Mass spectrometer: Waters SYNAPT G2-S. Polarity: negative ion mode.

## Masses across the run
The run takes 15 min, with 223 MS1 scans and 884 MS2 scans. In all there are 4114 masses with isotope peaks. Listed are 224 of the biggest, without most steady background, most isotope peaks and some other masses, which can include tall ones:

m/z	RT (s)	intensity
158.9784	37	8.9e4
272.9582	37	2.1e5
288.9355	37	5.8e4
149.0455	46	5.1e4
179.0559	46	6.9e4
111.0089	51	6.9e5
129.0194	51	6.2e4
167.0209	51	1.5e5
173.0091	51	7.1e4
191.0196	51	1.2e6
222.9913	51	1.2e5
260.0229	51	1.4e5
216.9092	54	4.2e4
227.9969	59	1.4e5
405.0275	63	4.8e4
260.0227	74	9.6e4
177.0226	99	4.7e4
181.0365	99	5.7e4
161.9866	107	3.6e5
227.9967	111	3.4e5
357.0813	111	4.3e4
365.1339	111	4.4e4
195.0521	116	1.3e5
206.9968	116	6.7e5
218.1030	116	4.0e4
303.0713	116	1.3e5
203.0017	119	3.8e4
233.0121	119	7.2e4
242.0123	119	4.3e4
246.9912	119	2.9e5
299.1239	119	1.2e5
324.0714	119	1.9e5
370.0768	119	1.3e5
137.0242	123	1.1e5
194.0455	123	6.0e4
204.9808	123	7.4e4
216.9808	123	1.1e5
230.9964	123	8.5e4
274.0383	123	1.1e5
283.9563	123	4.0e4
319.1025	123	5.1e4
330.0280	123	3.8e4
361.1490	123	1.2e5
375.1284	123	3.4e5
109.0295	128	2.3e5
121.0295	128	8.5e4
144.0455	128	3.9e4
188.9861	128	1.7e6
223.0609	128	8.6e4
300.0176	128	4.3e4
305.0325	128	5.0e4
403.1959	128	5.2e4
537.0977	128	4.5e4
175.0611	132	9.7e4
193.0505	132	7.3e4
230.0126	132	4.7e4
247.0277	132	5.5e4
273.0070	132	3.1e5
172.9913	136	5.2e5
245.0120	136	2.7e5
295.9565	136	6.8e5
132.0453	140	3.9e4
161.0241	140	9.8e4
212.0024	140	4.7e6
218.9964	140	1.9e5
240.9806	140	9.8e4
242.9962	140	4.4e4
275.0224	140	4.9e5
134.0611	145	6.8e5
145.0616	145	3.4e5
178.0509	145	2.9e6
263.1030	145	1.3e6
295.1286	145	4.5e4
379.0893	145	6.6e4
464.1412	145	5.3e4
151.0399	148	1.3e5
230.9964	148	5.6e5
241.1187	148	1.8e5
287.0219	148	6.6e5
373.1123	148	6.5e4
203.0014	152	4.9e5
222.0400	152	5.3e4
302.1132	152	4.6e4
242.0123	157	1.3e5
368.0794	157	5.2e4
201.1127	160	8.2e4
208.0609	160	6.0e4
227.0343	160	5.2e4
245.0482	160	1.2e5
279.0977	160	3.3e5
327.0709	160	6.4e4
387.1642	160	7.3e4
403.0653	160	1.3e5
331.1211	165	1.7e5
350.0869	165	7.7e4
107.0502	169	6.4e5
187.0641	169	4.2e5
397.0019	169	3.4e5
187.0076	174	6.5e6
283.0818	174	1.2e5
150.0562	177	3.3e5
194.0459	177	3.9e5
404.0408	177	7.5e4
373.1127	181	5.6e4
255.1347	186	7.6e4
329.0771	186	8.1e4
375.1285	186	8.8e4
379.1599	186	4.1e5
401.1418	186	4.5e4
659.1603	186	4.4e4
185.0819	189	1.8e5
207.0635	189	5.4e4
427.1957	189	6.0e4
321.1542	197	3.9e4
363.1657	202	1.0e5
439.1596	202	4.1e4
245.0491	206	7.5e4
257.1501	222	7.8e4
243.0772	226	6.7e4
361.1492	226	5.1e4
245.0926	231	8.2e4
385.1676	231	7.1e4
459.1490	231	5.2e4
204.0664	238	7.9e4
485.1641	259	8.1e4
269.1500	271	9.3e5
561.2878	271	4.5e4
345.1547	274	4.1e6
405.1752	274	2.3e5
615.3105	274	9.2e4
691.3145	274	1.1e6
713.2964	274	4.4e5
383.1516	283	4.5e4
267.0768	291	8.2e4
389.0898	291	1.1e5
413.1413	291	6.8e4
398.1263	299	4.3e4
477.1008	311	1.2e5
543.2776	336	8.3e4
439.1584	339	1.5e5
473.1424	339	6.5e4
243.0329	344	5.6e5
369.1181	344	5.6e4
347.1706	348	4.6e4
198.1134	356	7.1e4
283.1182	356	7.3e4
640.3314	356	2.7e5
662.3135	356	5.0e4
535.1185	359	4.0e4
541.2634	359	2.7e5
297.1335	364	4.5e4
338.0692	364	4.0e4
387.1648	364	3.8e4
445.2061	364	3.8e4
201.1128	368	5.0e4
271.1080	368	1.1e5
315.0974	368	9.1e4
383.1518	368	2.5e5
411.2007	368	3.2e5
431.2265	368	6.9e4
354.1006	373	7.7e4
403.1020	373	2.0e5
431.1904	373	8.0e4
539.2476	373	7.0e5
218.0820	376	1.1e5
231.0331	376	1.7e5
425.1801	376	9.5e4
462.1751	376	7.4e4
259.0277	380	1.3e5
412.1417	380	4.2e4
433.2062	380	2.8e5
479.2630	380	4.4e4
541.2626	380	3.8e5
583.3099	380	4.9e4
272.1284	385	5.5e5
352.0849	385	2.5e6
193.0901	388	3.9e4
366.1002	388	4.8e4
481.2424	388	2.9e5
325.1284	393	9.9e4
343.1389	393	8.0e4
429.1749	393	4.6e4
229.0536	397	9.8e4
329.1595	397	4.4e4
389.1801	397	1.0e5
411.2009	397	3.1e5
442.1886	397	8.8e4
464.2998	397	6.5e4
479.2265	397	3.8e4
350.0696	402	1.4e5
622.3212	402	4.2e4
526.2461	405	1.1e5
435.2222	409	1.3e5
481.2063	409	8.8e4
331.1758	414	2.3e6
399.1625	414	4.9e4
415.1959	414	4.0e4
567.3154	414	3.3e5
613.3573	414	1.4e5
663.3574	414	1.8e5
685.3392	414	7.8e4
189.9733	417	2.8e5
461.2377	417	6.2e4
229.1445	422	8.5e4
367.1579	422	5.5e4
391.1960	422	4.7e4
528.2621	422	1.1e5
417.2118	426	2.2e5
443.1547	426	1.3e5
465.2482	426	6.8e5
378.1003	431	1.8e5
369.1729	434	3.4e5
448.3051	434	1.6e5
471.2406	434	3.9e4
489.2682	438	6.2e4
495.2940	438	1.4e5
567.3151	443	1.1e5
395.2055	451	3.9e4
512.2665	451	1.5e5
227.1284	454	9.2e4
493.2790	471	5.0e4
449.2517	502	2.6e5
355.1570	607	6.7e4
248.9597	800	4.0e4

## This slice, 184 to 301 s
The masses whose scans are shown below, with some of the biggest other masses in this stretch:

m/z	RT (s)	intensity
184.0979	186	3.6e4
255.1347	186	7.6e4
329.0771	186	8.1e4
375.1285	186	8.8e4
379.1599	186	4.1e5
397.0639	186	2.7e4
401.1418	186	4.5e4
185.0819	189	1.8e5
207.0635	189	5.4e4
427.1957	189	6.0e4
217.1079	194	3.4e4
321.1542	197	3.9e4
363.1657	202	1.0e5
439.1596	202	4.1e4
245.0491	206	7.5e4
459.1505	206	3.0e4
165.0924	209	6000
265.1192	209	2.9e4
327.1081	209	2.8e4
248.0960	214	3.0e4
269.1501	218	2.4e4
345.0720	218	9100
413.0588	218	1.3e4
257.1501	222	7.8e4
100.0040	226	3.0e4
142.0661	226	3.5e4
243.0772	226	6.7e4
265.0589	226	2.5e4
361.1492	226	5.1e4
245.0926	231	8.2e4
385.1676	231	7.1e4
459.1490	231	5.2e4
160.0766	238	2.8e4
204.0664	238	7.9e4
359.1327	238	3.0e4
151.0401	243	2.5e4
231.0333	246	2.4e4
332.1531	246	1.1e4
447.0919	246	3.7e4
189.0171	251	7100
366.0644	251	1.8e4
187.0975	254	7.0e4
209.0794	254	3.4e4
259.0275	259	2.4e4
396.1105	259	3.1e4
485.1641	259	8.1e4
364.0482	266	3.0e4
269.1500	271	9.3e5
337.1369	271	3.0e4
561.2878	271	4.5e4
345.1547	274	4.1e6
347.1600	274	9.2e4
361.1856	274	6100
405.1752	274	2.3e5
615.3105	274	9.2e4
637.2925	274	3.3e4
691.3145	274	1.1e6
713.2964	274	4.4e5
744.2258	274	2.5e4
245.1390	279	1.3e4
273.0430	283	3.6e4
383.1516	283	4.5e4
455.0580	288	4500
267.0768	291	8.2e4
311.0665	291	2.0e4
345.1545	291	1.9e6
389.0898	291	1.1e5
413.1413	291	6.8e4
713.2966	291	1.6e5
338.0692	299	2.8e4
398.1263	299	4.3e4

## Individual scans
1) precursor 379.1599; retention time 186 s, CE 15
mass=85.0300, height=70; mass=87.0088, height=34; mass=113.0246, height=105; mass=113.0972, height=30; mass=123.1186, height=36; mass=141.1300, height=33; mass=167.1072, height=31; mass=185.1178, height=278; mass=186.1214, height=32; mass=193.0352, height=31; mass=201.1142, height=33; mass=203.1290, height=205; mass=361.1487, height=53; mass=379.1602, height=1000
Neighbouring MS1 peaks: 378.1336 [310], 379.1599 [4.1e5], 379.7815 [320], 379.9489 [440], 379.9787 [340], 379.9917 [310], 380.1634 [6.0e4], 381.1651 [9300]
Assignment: Likely formula C16H28O10 ([M-H]-, ion C16H27O10-).
Peak assignments: 85.0300 = C4H5O2- | 87.0088 = C3H3O3- | 113.0246 = C5H5O3- | 113.0972 = C7H13O- | 123.1186 = C9H15- | 141.1300 = C9H17O- | 167.1072 = C10H15O2- | 185.1178 = C10H17O3- | 193.0352 = C6H9O7- | 201.1142 = C10H17O4- | 203.1290 = C10H19O4- | 361.1487 = C16H25O9- loss of H2O | 379.1602 = C16H27O10- (precursor)

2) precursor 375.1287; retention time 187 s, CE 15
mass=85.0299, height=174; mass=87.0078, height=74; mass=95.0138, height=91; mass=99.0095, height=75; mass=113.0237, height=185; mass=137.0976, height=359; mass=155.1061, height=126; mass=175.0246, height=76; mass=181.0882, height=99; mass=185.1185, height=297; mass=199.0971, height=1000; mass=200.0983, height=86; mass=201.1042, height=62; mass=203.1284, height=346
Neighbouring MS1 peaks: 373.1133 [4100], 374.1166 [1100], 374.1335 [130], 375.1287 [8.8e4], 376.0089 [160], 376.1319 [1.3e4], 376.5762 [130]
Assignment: Tentative composition C16H23O10-.
Peak assignments: 85.0299 = C4H5O2- | 87.0078 = C3H3O3- | 95.0138 = C5H3O2- | 99.0095 = C4H3O3- | 113.0237 = C5H5O3- | 137.0976 = C9H13O- | 175.0246 = C6H7O6- | 181.0882 = C10H13O3- | 185.1185 = C10H17O3- | 199.0971 = C10H15O4- | 203.1284 = C10H19O4-

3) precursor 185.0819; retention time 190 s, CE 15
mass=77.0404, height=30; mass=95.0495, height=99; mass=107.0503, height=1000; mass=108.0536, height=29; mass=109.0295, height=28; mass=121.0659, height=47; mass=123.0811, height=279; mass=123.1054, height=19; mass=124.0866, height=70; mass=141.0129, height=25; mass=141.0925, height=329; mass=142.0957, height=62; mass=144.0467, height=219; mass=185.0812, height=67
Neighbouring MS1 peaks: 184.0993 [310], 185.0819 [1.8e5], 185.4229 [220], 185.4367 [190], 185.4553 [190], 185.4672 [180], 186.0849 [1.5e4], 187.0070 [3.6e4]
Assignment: Likely formula C9H14O4 ([M-H]-, ion C9H13O4-).
Peak assignments: 95.0495 = C6H7O- loss of C3H6O3 | 107.0503 = C7H7O- loss of C2H6O3 | 121.0659 = C8H9O- loss of CH2O2 + H2O | 123.0811 = C8H11O- loss of CH2O3 | 141.0925 = C8H13O2- loss of CO2 | 185.0812 = C9H13O4- (precursor)
Chance of each structure for C9H14O4 [M-H]-: 0.06 1,1-Cyclopentanediacetic acid, O=C(O)CC1(CC(=O)O)CCCC1 | 0.04 2-[3-(carboxymethyl)cyclopentyl]acetic acid, O=C(O)CC1CCC(CC(=O)O)C1 | 0.90 not listed

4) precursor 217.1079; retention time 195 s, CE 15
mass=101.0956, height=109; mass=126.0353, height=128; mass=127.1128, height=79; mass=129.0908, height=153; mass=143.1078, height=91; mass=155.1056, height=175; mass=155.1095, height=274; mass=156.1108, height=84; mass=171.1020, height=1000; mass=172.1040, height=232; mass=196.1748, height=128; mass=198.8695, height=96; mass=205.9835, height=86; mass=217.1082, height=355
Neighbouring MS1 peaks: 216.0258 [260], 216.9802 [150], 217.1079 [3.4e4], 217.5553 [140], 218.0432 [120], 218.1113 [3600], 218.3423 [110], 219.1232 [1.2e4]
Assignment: The ion is C10H17O5-.
Peak assignments: 127.1128 = C8H15O- loss of C2H2O4 | 129.0908 = C7H13O2- loss of C3H4O3 | 143.1078 = C8H15O2- loss of C2H2O3 | 171.1020 = C9H15O3- loss of CH2O2 | 217.1082 = C10H17O5- (precursor)

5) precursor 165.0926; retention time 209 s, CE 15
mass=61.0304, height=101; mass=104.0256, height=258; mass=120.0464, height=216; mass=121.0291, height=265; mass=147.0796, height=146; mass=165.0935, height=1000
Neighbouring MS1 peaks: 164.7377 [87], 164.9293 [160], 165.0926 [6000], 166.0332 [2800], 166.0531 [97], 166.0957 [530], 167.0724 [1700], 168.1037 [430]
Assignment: Likely formula C10H14O2 ([M-H]-, ion C10H13O2-).
Peak assignments: 61.0304 = C2H5O2- | 121.0291 = C7H5O2- loss of C3H8 | 165.0935 = C10H13O2- (precursor)
Chance of each structure for C10H14O2 [M-H]-: 0.21 6-hydroxy-6-propylcyclohexa-2,4-diene-1-carbaldehyde, CCCC1(O)C=CC=CC1C=O | 0.03 4-(1-hydroxy-2-methylpropyl)phenol, CC(C)C(O)c1ccc(O)cc1 (in silico) | 0.76 not listed

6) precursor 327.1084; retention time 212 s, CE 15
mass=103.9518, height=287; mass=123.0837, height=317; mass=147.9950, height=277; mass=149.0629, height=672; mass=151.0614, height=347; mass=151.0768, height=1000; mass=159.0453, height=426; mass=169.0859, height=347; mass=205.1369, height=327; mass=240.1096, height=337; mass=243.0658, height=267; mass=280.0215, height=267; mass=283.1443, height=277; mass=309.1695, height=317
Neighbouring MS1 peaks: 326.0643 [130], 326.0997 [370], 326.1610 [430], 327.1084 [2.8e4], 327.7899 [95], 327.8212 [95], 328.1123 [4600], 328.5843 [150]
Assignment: Tentative composition C15H19O8-. Some main peaks are unassigned, so the spectrum may be mixed.

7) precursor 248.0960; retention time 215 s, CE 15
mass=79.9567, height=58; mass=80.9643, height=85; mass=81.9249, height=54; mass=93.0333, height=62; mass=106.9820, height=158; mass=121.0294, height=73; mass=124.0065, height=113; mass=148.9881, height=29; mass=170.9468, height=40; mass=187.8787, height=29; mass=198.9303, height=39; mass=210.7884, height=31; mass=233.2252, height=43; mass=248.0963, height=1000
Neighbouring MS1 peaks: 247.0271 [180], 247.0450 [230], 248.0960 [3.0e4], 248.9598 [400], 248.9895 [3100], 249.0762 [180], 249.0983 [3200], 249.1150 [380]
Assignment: Tentative composition C10H18NO4S-.
Peak assignments: 80.9643 = HO3S- | 93.0333 = C6H5O- | 106.9820 = C2H3O3S- | 121.0294 = C7H5O2- | 124.0065 = C2H6NO3S- | 248.0963 = C10H18NO4S- (precursor)

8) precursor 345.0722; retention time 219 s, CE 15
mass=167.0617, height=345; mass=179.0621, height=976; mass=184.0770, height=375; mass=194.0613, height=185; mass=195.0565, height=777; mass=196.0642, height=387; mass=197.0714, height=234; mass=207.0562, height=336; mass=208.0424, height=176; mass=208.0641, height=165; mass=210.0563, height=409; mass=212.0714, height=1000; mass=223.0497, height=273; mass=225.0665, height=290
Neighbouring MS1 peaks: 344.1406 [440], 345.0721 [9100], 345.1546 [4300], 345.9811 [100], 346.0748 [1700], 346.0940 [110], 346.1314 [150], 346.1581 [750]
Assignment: [M-H]- of C16H14N2O7, probably COC(=O)c1c(C)nc(CO)c(C(=O)O)c1-c1ccccc1[N+](=O)[O-].
Peak assignments: 167.0617 = C11H7N2- | 179.0621 = C12H7N2- | 184.0770 = C12H10NO- | 194.0613 = C13H8NO- | 195.0565 = C12H7N2O- | 197.0714 = C12H9N2O- | 207.0562 = C13H7N2O- | 210.0563 = C13H8NO2- | 212.0714 = C13H10NO2- | 223.0497 = C13H7N2O2- | 225.0665 = C13H9N2O2-

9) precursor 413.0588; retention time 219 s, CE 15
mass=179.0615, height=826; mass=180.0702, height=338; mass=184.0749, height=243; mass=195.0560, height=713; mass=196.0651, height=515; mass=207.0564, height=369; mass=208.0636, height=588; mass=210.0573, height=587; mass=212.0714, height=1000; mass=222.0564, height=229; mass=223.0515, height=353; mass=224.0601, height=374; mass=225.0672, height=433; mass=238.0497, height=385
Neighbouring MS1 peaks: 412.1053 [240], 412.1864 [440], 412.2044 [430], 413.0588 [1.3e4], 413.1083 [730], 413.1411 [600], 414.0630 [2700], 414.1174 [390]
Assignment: Appears at about the same time as scan 8, and together they fit one molecule, C16H14N2O7, as [M-H]- there and [M-H+HCOONa]- here. Going by this scan only: Tentative formulas, best first: C12H18N2O12P-, score 0.25.

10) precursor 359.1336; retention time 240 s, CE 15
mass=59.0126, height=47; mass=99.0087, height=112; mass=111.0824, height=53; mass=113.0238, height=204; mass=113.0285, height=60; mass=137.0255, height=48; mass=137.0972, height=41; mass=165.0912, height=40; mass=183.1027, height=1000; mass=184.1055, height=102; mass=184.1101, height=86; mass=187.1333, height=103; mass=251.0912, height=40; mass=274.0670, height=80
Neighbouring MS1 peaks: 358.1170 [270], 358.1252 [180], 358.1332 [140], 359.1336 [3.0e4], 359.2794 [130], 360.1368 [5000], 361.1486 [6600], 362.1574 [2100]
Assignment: The ion is C16H23O9-.
Peak assignments: 59.0126 = C2H3O2- | 99.0087 = C4H3O3- | 111.0824 = C7H11O- | 113.0238 = C5H5O3- | 137.0255 = C7H5O3- | 137.0972 = C9H13O- | 183.1027 = C10H15O3- | 187.1333 = C10H19O3-

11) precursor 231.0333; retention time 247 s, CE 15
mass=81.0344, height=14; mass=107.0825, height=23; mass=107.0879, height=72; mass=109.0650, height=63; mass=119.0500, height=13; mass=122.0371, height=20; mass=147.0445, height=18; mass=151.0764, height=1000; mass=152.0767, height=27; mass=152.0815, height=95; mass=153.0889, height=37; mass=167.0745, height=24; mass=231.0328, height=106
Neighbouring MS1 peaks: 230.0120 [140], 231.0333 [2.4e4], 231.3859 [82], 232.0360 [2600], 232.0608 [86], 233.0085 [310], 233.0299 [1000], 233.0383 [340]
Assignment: Likely formula C9H12O5S ([M-H]-, ion C9H11O5S-). Class: Organic sulfuric acids and derivatives.
Peak assignments: 107.0879 = C8H11- | 109.0650 = C7H9O- | 151.0764 = C9H11O2- loss of SO3 | 231.0328 = C9H11O5S- (precursor)
Chance of each structure for C9H12O5S [M-H]-: 0.22 CCCc1cc(O)cc(OS(=O)(=O)O)c1 (in silico) | 0.78 not listed

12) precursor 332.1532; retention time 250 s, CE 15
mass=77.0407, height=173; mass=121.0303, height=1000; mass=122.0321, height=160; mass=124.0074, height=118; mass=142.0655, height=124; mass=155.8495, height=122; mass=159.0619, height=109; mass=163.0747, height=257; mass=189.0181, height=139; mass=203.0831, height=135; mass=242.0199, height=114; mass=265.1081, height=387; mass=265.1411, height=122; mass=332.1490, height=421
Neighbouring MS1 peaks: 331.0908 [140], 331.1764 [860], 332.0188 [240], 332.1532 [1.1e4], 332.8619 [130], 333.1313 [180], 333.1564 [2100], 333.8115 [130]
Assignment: No confident match or formula.

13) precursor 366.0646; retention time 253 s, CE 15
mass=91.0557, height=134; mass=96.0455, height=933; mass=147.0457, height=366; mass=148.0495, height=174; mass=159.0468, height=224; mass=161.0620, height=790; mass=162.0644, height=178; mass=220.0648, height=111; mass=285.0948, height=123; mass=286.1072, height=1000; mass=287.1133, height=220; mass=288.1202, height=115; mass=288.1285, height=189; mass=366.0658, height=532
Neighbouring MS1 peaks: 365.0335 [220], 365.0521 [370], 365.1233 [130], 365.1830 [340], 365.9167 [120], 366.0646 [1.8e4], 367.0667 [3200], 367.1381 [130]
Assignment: Mass differences fit SO3 to 286.1072.

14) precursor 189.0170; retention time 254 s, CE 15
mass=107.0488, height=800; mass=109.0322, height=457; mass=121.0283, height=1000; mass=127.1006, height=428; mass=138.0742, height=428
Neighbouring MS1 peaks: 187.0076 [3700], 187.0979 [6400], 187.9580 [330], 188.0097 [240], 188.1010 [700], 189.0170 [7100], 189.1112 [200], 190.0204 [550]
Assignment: Tentative composition C8H4F3O2-. Some main peaks are unassigned, so the spectrum may be mixed.

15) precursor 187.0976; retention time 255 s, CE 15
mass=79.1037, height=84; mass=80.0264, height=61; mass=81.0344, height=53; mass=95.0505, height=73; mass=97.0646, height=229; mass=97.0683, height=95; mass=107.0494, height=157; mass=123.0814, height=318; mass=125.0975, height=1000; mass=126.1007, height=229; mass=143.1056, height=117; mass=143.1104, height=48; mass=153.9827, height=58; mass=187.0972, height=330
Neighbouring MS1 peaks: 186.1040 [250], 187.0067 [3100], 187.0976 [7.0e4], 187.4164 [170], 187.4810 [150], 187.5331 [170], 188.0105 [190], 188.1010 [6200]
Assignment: Likely formula C9H16O4 ([M-H]-, ion C9H15O4-). Class: Fatty Acyls.
Peak assignments: 81.0344 = C5H5O- | 95.0505 = C6H7O- loss of C3H8O3 | 97.0646 = C6H9O- loss of C3H6O3 | 107.0494 = C7H7O- | 123.0814 = C8H11O- loss of CH2O2 + H2O | 125.0975 = C8H13O- loss of CH2O3 | 187.0972 = C9H15O4- (precursor)
Chance of each structure for C9H16O4 [M-H]-: 0.34 Azelaic acid, O=C(O)CCCCCCCC(=O)O | 0.66 not listed

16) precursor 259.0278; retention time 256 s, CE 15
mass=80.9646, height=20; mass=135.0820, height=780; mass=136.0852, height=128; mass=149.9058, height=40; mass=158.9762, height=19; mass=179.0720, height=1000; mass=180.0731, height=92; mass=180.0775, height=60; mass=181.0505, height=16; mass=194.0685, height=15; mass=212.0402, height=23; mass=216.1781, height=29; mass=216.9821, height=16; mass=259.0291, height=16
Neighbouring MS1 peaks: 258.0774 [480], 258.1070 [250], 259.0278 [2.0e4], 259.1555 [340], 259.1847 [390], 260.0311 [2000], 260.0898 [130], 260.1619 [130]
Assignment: Likely formula C10H12O6S ([M-H]-, ion C10H11O6S-).
Peak assignments: 135.0820 = C9H11O- | 179.0720 = C10H11O3- loss of SO3 | 259.0291 = C10H11O6S- (precursor)

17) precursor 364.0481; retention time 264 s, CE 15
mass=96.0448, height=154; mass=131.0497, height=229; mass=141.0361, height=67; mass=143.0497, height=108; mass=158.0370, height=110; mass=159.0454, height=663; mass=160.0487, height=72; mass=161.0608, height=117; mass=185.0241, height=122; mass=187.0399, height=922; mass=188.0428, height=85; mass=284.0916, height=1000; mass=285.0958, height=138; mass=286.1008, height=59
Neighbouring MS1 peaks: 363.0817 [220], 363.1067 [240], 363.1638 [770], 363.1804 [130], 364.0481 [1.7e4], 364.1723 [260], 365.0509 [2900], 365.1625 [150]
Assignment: Mass differences fit SO3 to 284.0916.

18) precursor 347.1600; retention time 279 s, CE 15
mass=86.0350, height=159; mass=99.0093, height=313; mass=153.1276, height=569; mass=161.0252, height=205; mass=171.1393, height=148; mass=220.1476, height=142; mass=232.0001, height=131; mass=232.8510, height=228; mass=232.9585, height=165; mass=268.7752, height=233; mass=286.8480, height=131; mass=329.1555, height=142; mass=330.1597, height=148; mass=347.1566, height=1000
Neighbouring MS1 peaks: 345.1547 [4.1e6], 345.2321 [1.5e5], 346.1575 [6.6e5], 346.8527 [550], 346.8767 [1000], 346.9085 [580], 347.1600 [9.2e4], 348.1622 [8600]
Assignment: Unassigned.

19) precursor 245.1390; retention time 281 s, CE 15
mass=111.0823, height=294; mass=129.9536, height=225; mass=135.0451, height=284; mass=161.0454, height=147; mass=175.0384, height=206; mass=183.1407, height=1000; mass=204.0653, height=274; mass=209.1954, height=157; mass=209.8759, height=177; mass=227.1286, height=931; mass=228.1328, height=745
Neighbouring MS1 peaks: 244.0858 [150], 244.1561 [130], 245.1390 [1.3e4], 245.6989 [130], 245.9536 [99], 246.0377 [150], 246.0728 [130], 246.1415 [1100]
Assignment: The ion is C12H21O5-.
Peak assignments: 111.0823 = C7H11O- | 161.0454 = C6H9O5- loss of C6H12 | 183.1407 = C11H19O2- loss of CH2O3 | 227.1286 = C12H19O4- loss of H2O
Chance of each structure for C12H22O5 [M-H]-: 0.42 6-hydroxydodecanedioic acid, O=C(O)CCCCCC(O)CCCCC(=O)O | 0.09 2-hydroxydodecanedioic acid, O=C(O)CCCCCCCCCC(O)C(=O)O | 0.08 3-hydroxydodecanedioic acid, O=C(O)CCCCCCCCC(O)CC(=O)O | 0.06 5-hydroxydodecanedioic acid, O=C(O)CCCCCCC(O)CCCC(=O)O | 0.03 4-hydroxydodecanedioic acid, O=C(O)CCCCCCCC(O)CCC(=O)O (in silico) | 0.32 not listed

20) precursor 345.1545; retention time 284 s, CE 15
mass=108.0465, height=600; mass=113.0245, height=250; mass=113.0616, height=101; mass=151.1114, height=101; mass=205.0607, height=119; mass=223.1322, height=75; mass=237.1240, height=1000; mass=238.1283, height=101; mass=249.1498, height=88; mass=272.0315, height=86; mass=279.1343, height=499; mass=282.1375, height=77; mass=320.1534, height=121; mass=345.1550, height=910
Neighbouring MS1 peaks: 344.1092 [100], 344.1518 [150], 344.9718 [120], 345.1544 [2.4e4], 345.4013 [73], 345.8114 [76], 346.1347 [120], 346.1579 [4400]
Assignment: Tentative composition C16H25O8-. A better scan would help confirm this. Some main peaks are unassigned, so the spectrum may be mixed.

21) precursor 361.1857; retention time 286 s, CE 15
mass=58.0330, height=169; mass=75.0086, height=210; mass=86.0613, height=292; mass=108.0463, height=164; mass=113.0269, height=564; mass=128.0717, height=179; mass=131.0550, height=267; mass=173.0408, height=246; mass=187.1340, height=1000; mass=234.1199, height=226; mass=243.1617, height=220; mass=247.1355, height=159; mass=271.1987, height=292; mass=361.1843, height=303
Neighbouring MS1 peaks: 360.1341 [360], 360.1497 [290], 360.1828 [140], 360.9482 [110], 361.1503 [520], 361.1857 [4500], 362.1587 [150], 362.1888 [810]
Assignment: Tentative composition C17H29O8-. Possibly formed in the source.

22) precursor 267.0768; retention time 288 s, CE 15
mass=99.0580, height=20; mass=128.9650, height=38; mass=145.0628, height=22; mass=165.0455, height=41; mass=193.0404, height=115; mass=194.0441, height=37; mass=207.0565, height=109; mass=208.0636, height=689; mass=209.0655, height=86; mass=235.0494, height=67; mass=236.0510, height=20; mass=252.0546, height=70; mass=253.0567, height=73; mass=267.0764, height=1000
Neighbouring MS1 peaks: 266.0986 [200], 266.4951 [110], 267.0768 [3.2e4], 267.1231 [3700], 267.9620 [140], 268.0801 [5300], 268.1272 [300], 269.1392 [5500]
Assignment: The ion is C15H11N2O3-.
Peak assignments: 207.0565 = C13H7N2O- loss of C2H4O2 | 267.0764 = C15H11N2O3- (precursor)

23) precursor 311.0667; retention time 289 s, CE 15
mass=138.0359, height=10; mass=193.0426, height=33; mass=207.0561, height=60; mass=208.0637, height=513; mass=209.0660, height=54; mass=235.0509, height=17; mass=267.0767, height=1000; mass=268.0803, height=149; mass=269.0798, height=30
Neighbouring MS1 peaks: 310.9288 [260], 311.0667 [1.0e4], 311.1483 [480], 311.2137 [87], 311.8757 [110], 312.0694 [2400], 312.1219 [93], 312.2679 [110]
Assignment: Mass differences fit CO2 to 267.0767. Tentative formulas, best first: C16H11N2O5-, score 0.61. The first would be C16H12N2O5 as [M-H]-. If C16H11N2O5-: peaks explained: 267.0767 C15H11N2O3-, 207.0561 C13H7N2O-.

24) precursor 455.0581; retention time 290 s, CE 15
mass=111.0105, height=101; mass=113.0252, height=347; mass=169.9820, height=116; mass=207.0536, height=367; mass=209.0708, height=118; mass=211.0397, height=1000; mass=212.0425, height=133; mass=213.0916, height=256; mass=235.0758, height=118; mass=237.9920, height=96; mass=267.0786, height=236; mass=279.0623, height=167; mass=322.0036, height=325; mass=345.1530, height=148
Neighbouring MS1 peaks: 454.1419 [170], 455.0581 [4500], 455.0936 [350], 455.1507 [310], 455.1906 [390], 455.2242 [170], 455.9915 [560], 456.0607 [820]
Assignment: No confident match or formula.

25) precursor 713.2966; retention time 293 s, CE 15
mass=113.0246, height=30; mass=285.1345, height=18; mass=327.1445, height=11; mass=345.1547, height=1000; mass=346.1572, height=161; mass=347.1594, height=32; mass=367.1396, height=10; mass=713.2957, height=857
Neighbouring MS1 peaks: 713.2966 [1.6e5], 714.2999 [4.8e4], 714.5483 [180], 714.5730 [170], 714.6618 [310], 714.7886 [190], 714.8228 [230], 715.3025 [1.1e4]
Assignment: Comes out with scan 20, and together they fit one molecule, C16H26O8, as [M-H]- there and [2M+Na-2H]- here. Going by this scan only: Tentative formulas, best first: C29H49N2O18-, score 0.33; C31H54O14PS-, score 0.19.

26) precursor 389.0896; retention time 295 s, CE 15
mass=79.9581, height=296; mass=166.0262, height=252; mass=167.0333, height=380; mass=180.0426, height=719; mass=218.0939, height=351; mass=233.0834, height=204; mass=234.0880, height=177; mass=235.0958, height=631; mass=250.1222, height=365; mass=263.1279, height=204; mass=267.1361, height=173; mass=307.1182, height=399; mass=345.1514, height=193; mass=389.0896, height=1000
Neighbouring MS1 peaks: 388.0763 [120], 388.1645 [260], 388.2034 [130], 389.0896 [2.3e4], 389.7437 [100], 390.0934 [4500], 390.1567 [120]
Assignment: Tentative composition C16H21O9S-.
Peak assignments: 233.0834 = C13H13O4- | 235.0958 = C13H15O4- | 263.1279 = C15H19O4- | 307.1182 = C16H19O6- loss of H2O3S | 389.0896 = C16H21O9S- (precursor)

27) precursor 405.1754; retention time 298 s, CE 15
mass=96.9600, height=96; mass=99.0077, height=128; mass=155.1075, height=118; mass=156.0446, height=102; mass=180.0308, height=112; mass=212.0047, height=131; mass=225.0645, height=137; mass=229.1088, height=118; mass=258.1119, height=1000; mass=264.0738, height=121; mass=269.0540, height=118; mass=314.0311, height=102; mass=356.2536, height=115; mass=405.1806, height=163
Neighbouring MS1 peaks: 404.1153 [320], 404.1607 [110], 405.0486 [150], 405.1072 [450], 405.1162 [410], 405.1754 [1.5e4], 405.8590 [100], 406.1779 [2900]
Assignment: Tentative composition C18H29O10-. A better scan would help confirm this.
Peak assignments: 99.0077 = C4H3O3- | 155.1075 = C9H15O2- | 229.1088 = C11H17O5- | 269.0540 = C8H13O10- | 405.1806 = C18H29O10- (precursor)

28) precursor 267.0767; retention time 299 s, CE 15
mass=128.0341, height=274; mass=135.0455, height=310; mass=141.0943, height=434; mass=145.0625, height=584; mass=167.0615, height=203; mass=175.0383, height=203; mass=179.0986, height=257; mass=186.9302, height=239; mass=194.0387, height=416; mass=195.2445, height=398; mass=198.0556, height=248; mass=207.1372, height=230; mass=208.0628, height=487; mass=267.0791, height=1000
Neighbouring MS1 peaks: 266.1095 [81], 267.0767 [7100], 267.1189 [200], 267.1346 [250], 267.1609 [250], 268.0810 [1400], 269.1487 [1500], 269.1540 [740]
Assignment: Tentative composition C15H11N2O3-. A better scan would help confirm this.

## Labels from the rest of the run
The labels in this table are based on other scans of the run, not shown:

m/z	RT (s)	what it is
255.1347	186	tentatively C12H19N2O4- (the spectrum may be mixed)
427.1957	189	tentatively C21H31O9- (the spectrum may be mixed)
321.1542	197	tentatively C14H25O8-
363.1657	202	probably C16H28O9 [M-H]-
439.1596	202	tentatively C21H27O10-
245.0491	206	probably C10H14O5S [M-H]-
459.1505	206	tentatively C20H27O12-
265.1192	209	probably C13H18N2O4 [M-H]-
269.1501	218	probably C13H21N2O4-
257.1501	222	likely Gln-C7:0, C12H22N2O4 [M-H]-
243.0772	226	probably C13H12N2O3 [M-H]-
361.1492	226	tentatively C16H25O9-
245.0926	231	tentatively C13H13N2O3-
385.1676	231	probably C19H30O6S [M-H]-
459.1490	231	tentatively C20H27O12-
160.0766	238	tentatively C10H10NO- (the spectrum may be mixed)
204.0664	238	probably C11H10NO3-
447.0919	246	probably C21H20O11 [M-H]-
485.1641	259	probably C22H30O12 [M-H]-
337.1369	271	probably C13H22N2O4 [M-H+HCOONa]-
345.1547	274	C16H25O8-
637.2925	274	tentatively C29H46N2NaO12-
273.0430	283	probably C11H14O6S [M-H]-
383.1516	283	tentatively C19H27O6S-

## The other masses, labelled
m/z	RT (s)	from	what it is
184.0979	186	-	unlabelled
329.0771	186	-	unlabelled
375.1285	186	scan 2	tentatively C16H23O10-
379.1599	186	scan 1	probably C16H28O10 [M-H]-
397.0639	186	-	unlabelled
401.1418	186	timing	probably [M+Na-2H]- of the molecule that gives 379.1599 (C16H28O10)
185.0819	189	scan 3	probably C9H14O4 [M-H]-
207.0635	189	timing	probably [M+Na-2H]- of the molecule that gives 185.0819 (C9H14O4)
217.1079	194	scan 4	C10H17O5-
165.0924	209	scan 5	probably C10H14O2 [M-H]-
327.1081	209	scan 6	tentatively C15H19O8- (the spectrum may be mixed)
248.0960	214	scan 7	tentatively C10H18NO4S-
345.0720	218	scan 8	likely COC(=O)c1c(C)nc(CO)c(C(=O)O)c1-c1ccccc1[N+](=O)[O-], C16H14N2O7 [M-H]-
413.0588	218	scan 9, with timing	probably [M-H+HCOONa]- of the molecule that gives 345.0720 (C16H14N2O7)
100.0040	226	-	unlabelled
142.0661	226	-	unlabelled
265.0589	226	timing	probably [M+Na-2H]- of the molecule that gives 243.0772 (C13H12N2O3)
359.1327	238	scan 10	C16H23O9-
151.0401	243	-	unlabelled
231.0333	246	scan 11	probably C9H12O5S [M-H]-
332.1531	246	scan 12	unlabelled
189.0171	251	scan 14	tentatively C8H4F3O2- (the spectrum may be mixed)
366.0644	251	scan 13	unlabelled
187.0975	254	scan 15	probably C9H16O4 [M-H]-
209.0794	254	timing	probably [M+Na-2H]- of the molecule that gives 187.0975 (C9H16O4)
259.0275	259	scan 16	probably C10H12O6S [M-H]-
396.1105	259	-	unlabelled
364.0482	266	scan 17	unlabelled
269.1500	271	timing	probably [M-H]- of the molecule that gives 337.1369 (C13H22N2O4)
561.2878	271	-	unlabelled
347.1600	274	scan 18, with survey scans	probably an isotope peak of 345.1547
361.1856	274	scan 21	tentatively C17H29O8-
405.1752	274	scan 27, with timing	probably [M+CH3COO]- of the molecule that gives 345.1547 (C16H26O8)
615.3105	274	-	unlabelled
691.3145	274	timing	probably [2M-H]- of the molecule that gives 345.1547 (C16H26O8)
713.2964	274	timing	probably [2M+Na-2H]- of the molecule that gives 345.1547 (C16H26O8)
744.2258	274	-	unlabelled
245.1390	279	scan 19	C12H21O5-
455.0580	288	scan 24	unlabelled
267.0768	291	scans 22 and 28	C15H11N2O3-
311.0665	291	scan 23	unlabelled
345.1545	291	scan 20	tentatively C16H25O8- (the spectrum may be mixed), which with 413.1413 and 713.2966 fits [M-H]- of C16H26O8
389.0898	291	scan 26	tentatively C16H21O9S-
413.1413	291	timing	probably [M-H+HCOONa]- of the molecule that gives 345.1545 (tentatively C16H26O8)
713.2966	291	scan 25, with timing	probably [2M+Na-2H]- of the molecule that gives 345.1545 (tentatively C16H26O8)
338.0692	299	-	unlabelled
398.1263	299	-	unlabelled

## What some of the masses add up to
- At 186 s, 2 masses probably come from one molecule, C16H28O10: 379.1599 [M-H]- and 401.1418 [M+Na-2H]-.
- At 189 s, 2 masses probably come from one molecule, C9H14O4: 185.0819 [M-H]- and 207.0635 [M+Na-2H]-.
- At 218 s, 2 masses probably come from one molecule, likely COC(=O)c1c(C)nc(CO)c(C(=O)O)c1-c1ccccc1[N+](=O)[O-] (C16H14N2O7): 345.0720 [M-H]- and 413.0588 [M-H+HCOONa]-.
- At 226 s, 2 masses probably come from one molecule, C13H12N2O3: 243.0772 [M-H]- and 265.0589 [M+Na-2H]-.
- At 254 s, 2 masses probably come from one molecule, C9H16O4: 187.0975 [M-H]- and 209.0794 [M+Na-2H]-.
- At 271 s, 2 masses probably come from one molecule, C13H22N2O4: 337.1369 [M-H+HCOONa]- and 269.1500 [M-H]-.
- At 274 s, 4 masses probably come from one molecule, C16H26O8: 345.1547 [M-H]-, 405.1752 [M+CH3COO]-, 691.3145 [2M-H]- and 713.2964 [2M+Na-2H]-.
- At 291 s, 3 masses probably come from one molecule, C16H26O8: 345.1545 [M-H]-, 413.1413 [M-H+HCOONa]- and 713.2966 [2M+Na-2H]-.